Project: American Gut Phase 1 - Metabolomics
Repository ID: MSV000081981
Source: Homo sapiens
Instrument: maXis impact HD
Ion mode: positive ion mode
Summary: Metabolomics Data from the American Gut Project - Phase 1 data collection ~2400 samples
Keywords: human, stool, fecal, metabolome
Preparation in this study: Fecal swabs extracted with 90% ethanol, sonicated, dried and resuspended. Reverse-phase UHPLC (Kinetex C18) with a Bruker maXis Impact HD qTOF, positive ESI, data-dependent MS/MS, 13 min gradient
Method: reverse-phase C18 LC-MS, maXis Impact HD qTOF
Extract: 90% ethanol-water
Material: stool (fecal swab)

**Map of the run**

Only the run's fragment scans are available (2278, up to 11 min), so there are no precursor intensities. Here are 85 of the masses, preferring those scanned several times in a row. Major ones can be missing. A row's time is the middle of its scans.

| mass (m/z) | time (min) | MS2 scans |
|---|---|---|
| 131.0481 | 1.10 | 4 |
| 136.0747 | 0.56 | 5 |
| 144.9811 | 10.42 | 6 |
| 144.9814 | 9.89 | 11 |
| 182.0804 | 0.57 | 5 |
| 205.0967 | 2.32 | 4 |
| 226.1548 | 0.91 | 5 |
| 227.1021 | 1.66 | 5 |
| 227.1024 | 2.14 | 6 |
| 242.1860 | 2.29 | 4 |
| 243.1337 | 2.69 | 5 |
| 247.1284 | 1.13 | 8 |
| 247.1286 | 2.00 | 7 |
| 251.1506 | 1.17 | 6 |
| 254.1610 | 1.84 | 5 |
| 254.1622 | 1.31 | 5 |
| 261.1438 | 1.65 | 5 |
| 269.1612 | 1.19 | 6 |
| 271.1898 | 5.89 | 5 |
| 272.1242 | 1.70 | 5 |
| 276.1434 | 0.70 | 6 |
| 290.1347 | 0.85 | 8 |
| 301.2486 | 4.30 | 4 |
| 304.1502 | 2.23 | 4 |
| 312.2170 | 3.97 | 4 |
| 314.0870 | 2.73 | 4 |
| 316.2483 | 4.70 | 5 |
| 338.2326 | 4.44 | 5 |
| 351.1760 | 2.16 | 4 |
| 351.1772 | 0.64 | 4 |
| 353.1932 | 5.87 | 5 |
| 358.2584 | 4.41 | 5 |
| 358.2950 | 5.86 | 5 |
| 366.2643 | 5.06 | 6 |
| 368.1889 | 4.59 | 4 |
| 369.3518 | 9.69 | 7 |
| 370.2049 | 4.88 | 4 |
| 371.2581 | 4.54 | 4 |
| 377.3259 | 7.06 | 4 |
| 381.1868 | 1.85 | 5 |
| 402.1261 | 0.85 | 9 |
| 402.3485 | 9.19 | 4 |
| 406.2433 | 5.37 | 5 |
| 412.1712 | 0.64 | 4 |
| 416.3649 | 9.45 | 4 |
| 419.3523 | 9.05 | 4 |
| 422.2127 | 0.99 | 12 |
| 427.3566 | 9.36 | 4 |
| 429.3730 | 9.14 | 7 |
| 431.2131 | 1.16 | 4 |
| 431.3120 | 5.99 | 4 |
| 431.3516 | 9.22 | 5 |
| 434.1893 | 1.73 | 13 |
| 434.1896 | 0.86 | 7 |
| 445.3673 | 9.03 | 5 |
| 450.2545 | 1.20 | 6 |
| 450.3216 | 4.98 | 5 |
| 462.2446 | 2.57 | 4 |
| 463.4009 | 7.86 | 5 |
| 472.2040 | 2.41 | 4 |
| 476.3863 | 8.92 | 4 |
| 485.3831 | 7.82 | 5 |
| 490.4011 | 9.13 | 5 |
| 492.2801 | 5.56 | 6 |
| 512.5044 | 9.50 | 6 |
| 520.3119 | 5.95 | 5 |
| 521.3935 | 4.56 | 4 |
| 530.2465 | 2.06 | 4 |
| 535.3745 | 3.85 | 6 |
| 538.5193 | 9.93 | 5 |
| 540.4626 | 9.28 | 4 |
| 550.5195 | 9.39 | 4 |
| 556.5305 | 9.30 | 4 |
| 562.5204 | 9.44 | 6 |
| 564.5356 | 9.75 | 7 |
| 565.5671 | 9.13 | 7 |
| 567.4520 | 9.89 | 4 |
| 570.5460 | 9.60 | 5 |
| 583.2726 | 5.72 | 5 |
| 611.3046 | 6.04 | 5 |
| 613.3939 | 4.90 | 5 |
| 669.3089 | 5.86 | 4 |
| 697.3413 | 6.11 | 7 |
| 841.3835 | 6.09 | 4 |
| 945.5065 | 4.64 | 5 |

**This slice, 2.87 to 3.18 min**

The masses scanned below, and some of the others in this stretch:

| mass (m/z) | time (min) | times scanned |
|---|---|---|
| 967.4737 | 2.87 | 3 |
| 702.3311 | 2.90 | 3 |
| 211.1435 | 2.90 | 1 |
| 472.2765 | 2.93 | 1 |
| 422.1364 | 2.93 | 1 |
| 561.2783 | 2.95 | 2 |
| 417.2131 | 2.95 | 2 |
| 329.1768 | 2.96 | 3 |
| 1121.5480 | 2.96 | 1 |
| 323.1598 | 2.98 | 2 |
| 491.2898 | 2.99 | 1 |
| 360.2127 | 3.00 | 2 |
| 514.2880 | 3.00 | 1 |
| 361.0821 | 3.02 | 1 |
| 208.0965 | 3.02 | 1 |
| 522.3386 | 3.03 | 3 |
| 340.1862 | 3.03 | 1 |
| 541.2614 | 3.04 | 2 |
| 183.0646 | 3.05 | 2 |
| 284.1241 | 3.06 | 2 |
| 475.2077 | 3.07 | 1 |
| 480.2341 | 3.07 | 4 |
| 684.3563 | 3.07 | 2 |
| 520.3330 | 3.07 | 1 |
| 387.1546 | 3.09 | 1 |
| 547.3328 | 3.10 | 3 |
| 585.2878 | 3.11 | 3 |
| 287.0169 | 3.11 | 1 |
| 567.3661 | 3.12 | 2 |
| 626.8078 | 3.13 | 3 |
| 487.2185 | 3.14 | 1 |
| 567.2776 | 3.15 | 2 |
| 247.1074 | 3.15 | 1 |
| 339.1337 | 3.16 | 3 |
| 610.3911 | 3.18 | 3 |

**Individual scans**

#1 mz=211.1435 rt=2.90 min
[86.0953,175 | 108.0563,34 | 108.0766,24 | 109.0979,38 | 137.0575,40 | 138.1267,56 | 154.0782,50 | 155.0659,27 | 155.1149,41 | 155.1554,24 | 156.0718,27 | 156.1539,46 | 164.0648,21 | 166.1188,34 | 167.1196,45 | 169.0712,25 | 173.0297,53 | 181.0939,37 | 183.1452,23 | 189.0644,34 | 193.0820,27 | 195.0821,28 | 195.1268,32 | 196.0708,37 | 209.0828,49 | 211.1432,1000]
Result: Ion C11H19N2O2+, likely [M+H]+ of C11H18N2O2; structure open.

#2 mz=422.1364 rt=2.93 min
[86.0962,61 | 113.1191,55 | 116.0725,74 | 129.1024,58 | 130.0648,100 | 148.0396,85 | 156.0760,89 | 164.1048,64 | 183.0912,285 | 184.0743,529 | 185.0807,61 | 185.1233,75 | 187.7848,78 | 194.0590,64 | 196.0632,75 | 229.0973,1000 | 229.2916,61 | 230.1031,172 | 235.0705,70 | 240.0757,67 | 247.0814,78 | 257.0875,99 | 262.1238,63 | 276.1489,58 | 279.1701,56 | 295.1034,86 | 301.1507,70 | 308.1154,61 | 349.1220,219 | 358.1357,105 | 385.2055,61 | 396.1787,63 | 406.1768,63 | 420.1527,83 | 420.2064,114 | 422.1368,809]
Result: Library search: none. No formula scored well. Low-mass fragments fit 130.0648 C9H8N+, 129.1024 C6H13N2O+, 86.0962 C5H12N+.

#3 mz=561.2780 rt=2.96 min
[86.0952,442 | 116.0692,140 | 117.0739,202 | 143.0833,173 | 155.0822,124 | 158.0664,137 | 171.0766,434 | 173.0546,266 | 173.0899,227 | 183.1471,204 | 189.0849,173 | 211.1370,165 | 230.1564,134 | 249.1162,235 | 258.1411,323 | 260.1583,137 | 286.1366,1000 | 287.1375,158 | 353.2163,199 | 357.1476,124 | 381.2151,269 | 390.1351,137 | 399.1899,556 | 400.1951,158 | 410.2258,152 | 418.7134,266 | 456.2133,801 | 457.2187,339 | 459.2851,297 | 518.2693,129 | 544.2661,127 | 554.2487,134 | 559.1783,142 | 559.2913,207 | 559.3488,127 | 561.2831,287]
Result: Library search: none. No formula scored well. Precursor loses HNCO to 518.2693, C6H12O6 to 381.2151. Low-mass fragments fit 173.0546 C6H9N2O4+, 116.0692 C5H10NO2+, 86.0952 C5H12N+. Commonly read as 86.0952 (leucine or isoleucine immonium), though other structures fit.

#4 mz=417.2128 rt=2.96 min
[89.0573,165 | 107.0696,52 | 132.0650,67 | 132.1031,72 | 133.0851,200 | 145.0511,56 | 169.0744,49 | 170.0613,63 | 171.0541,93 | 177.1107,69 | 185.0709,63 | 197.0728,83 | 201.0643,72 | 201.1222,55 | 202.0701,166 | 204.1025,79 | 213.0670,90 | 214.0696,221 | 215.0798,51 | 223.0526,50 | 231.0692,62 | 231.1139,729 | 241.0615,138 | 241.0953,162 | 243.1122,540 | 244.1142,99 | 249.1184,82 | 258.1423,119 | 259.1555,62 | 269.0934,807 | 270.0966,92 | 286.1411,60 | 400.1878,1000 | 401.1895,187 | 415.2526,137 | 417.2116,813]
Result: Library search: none. No formula scored well. Low-mass fragments fit 132.0650 C5H10NO3+, 107.0696 C4H11O3+.

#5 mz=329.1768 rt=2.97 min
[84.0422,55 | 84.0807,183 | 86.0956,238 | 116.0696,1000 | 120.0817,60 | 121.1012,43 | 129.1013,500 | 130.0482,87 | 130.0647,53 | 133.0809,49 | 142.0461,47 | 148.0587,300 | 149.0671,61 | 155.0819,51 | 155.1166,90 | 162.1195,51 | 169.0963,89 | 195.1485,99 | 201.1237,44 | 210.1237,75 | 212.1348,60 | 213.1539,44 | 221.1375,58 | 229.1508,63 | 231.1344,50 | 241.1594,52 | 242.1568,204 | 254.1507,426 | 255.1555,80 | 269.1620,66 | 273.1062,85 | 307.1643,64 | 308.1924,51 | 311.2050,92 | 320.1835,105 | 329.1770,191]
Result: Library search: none. No formula scored well. Low-mass fragments fit 130.0647 C9H8N+, 116.0696 C5H10NO2+, 86.0956 C5H12N+, 84.0807 C5H10N+. Commonly read as 86.0956 (leucine or isoleucine immonium), 84.0807 (lysine or pipecolate immonium), though other structures fit.

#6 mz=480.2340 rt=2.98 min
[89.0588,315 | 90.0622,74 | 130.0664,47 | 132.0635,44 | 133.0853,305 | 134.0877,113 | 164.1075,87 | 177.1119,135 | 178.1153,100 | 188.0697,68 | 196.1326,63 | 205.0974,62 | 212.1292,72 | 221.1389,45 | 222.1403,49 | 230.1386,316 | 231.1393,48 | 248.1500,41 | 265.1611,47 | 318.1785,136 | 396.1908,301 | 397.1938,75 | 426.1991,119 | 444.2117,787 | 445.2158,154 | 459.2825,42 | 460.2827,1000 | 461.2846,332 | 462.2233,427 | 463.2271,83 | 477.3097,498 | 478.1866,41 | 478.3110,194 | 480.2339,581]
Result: Ion C23H34N3O8+, likely [M+H]+ of C23H33N3O8; structure open. A better scan would help confirm this. (p = 0.80).
Peaks: 480.2339: C23H34N3O8+ precursor | 462.2233: C23H32N3O7+ (H2O lost) | 444.2117: C23H30N3O6+ (2 H2O lost) | 426.1991: C23H28N3O5+ (3 H2O lost) | 396.1908: C22H26N3O4+ | 318.1785: C17H24N3O3+ | 230.1386: C11H20NO4+ | 196.1326: C11H18NO2+ | 188.0697: C11H10NO2+ | 177.1119: C8H17O4+ | 133.0853: C6H13O3+ | 89.0588: C4H9O2+

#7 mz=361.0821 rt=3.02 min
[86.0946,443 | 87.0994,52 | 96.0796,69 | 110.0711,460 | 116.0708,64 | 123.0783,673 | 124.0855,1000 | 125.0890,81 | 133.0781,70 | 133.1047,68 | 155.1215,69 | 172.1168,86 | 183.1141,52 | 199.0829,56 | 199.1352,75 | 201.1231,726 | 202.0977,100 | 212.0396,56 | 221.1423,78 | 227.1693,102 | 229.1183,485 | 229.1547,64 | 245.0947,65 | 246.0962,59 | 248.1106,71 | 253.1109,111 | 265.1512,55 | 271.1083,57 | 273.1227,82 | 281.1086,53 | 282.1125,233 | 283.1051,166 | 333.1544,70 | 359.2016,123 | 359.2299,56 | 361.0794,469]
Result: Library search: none. No formula scored well. Low-mass fragments fit 124.0855 C6H10N3+, 116.0708 C5H10NO2+, 96.0796 C6H10N+.

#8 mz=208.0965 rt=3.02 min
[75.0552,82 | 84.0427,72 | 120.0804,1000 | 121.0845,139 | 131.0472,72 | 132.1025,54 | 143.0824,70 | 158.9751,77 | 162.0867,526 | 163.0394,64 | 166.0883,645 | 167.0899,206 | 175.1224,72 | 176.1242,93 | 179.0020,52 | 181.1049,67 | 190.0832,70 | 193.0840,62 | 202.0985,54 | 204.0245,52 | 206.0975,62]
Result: Composition C11H14NO3+; not identified further. A better scan would help confirm this. Some main peaks are unassigned, so the spectrum may be mixed.

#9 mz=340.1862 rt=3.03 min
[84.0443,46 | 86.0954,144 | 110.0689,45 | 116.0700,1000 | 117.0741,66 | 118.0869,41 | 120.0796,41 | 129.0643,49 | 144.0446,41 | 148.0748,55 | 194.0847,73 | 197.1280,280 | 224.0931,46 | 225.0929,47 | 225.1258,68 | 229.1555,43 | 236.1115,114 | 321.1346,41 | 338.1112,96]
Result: Ion C16H26N3O5+, likely [M+H]+ of C16H25N3O5; structure open. (p = 0.81).
Structure candidates for C16H25N3O5 [M+H]+, most likely first: 0.14 CCC(C)C(NC(=O)C1CCC(=O)N1)C(=O)N1CCCC1C(=O)O | 0.12 CC(C)CC(NC(=O)C1CCC(=O)N1)C(=O)N1CCCC1C(=O)O | 0.03 C=CC(=O)NCC(=O)NC(C(=O)N1CCCC1C(=O)O)C(C)CC (in silico) | 0.71 something else
Peaks: 197.1280: C10H17N2O2+ | 148.0748: C9H10NO+ | 144.0446: C9H6NO+ | 129.0643: C5H9N2O2+ | 120.0796: C8H10N+ | 116.0700: C5H10NO2+ | 86.0954: C5H12N+ | 84.0443: C4H6NO+

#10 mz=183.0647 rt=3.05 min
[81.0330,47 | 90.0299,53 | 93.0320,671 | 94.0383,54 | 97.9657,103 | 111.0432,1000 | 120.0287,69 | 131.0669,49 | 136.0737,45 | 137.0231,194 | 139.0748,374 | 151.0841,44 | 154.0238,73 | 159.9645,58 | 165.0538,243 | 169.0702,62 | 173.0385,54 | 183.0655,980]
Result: Ion formula probably C9H11O4+. The call may need more than this one scan. (p = 0.71).
Structure candidates for C9H10O4 [M+H]+, most likely first: 0.27 3-Ethoxy-4-hydroxybenzoic acid, CCOc1cc(C(=O)O)ccc1O | 0.04 Ethyl 3,4-dihydroxybenzoate, CCOC(=O)c1ccc(O)c(O)c1 | 0.69 something else
Peaks: 183.0655: C9H11O4+ precursor | 165.0538: C9H9O3+ (H2O lost) | 139.0748: C8H11O2+ (CO2 lost) | 137.0231: C7H5O3+ (C2H6O lost) | 111.0432: C6H7O2+ (C3H4O2 lost) | 81.0330: C5H5O+

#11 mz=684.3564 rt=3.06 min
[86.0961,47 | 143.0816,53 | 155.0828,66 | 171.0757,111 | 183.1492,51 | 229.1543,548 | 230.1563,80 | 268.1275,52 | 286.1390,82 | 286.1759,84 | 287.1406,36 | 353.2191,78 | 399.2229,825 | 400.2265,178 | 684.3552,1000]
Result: Ion C30H50N7O11+, likely [M+H]+ of C30H49N7O11; structure open. (p = 0.88).
Peaks: 684.3552: C30H50N7O11+ precursor | 399.2229: C18H31N4O6+ | 268.1275: C12H18N3O4+ | 229.1543: C11H21N2O3+ | 183.1492: C10H19N2O+ | 171.0757: C7H11N2O3+ | 143.0816: C6H11N2O2+ | 86.0961: C5H12N+

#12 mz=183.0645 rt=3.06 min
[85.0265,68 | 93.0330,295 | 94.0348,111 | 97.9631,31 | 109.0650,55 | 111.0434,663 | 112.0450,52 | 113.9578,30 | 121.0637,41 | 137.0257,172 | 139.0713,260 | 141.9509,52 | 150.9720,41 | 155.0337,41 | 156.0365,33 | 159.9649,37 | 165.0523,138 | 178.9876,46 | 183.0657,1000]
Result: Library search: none. No formula scored well. Precursor loses H2O to 165.0523. Low-mass fragments fit 155.0337 C7H7O4+, 109.0650 C7H9O+.

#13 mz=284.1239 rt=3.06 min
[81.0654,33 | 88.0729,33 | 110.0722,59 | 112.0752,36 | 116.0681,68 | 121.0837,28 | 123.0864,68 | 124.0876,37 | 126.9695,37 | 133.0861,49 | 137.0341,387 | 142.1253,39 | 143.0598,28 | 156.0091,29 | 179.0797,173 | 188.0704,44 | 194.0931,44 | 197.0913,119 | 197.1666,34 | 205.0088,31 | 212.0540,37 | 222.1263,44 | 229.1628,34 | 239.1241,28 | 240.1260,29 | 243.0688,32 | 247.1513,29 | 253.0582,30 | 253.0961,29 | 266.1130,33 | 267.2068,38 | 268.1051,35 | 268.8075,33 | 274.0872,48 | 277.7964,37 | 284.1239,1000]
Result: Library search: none. Formula candidates: C12H18N3O5+ 0.73. If right, neutral C12H17N3O5, [M+H]+. Assuming C12H18N3O5+: peaks explained: 266.1130 C12H16N3O4+, 212.0540 C9H10NO5+, 197.0913 C9H13N2O3+, 188.0704 C11H10NO2+, 179.0797 C9H11N2O2+, 143.0598 C9H7N2+, 137.0341 C6H5N2O2+, 133.0861 C6H13O3+, 112.0752 C6H10NO+.

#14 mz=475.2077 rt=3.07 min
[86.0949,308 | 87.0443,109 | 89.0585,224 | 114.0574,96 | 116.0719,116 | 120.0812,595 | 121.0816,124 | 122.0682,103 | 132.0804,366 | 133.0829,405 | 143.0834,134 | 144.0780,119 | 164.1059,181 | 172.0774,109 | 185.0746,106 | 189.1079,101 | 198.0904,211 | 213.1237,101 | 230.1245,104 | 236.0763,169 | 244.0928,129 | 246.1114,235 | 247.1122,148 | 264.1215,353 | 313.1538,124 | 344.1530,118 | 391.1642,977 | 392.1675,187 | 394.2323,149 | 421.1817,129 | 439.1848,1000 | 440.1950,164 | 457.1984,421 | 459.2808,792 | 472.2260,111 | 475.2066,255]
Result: Ion formula probably C24H31N2O8+. (p = 0.68).
Peaks: 475.2066: C24H31N2O8+ precursor | 439.1848: C24H27N2O6+ (2 H2O lost) | 421.1817: C22H29O8+ (C2H2N2 lost) | 391.1642: C23H23N2O4+ | 313.1538: C18H21N2O3+ | 264.1215: C14H18NO4+ | 246.1114: C14H16NO3+ | 244.0928: C11H16O6+• | 236.0763: C8H14NO7+ | 198.0904: C13H12NO+ | 164.1059: C10H14NO+ | 132.0804: C9H10N+ | 89.0585: C4H9O2+ | 87.0443: C4H7O2+

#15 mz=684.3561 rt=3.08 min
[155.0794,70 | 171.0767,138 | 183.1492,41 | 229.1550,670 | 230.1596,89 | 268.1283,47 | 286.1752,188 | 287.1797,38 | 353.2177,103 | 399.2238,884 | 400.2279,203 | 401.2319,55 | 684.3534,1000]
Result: Ion C30H50N7O11+, likely [M+H]+ of C30H49N7O11; structure open. (p = 0.88).
Peaks: 684.3534: C30H50N7O11+ precursor | 229.1550: C14H19N3+• | 183.1492: C10H19N2O+

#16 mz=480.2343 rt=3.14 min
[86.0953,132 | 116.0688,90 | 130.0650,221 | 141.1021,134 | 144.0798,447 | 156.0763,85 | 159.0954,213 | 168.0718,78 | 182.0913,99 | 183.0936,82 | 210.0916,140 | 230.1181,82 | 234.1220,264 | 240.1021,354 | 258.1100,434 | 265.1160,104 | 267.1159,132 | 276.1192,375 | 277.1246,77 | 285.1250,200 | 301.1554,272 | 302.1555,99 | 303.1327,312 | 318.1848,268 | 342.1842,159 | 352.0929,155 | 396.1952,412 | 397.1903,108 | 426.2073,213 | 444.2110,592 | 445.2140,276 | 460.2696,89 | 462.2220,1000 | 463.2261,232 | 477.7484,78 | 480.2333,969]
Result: Ion C23H34N3O8+, likely [M+H]+ of C23H33N3O8; structure open. (p = 0.88).
Peaks: 480.2333: C23H34N3O8+ precursor | 462.2220: C23H32N3O7+ (H2O lost) | 444.2110: C23H30N3O6+ (2 H2O lost) | 342.1842: C12H28N3O8+ | 318.1848: C22H24NO+ | 303.1327: C16H19N2O4+ | 302.1555: C9H24N3O8+ | 301.1554: C20H19N3+• | 285.1250: C21H17O+ | 267.1159: C9H19N2O7+ | 265.1160: C13H17N2O4+ | 258.1100: C15H16NO3+ | 240.1021: C15H14NO2+ | 234.1220: C12H16N3O2+ | 182.0913: C8H12N3O2+ | 156.0763: C6H10N3O2+ | 144.0798: C10H10N+ | 141.1021: C7H13N2O+ | 130.0650: C9H8N+ | 86.0953: C5H12N+

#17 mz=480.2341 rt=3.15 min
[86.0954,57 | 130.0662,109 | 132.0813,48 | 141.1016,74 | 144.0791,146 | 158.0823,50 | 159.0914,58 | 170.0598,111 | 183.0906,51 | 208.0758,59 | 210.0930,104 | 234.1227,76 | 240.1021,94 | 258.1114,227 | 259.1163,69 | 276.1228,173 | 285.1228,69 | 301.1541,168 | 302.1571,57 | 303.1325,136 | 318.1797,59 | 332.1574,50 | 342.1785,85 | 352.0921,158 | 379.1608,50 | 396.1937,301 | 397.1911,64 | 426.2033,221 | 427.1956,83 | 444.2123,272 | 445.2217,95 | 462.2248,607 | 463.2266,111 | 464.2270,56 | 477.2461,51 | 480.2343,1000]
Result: Ion formula probably C23H34N3O8+. A better scan would help confirm this.

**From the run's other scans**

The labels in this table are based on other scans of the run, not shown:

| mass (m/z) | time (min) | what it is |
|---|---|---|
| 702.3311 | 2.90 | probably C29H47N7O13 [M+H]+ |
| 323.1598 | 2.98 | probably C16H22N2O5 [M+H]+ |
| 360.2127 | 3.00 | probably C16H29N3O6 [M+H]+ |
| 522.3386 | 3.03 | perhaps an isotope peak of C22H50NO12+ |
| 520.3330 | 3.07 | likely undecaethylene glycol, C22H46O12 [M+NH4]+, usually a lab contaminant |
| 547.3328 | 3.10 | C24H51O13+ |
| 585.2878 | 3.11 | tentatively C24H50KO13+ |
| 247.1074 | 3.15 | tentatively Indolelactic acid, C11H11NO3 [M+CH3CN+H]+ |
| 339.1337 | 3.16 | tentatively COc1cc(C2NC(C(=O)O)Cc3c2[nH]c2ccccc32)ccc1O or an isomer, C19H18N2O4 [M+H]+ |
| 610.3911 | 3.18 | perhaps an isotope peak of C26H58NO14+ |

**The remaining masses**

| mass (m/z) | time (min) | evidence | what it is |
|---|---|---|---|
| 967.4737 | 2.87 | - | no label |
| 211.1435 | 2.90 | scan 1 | probably C11H18N2O2 [M+H]+ |
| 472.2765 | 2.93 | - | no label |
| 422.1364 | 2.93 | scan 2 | no label |
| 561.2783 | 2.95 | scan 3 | no label |
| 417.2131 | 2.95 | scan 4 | no label |
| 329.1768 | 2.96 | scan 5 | no label |
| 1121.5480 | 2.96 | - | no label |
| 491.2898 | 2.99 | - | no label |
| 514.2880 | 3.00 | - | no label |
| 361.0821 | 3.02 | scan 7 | no label |
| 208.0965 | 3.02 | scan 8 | probably C11H14NO3+ (the spectrum may be mixed) |
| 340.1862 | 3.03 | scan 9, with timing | probably [M+NH4]+ of the molecule that gives 323.1598 (C16H22N2O5) |
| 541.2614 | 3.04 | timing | probably [M+K]+ of the molecule that gives 520.3330 (likely undecaethylene glycol), usually a lab contaminant |
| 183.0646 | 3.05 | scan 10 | tentatively C9H11O4+ |
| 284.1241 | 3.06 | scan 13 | no label |
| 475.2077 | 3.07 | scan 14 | tentatively C24H31N2O8+ |
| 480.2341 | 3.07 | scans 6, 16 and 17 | probably C23H33N3O8 [M+H]+ |
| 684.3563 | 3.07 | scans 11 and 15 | probably C30H49N7O11 [M+H]+ |
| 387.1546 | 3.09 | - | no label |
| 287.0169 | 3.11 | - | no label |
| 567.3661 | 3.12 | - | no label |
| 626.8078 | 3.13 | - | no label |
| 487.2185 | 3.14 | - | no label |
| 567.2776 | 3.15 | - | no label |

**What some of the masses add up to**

- At 2.98 min, 2 masses probably come from one molecule, C16H22N2O5: 323.1598 [M+H]+ and 340.1862 [M+NH4]+.
- At 3.07 min, 2 masses probably come from one molecule, likely undecaethylene glycol (C22H46O12), usually a lab contaminant: 520.3330 [M+NH4]+ and 541.2614 [M+K]+.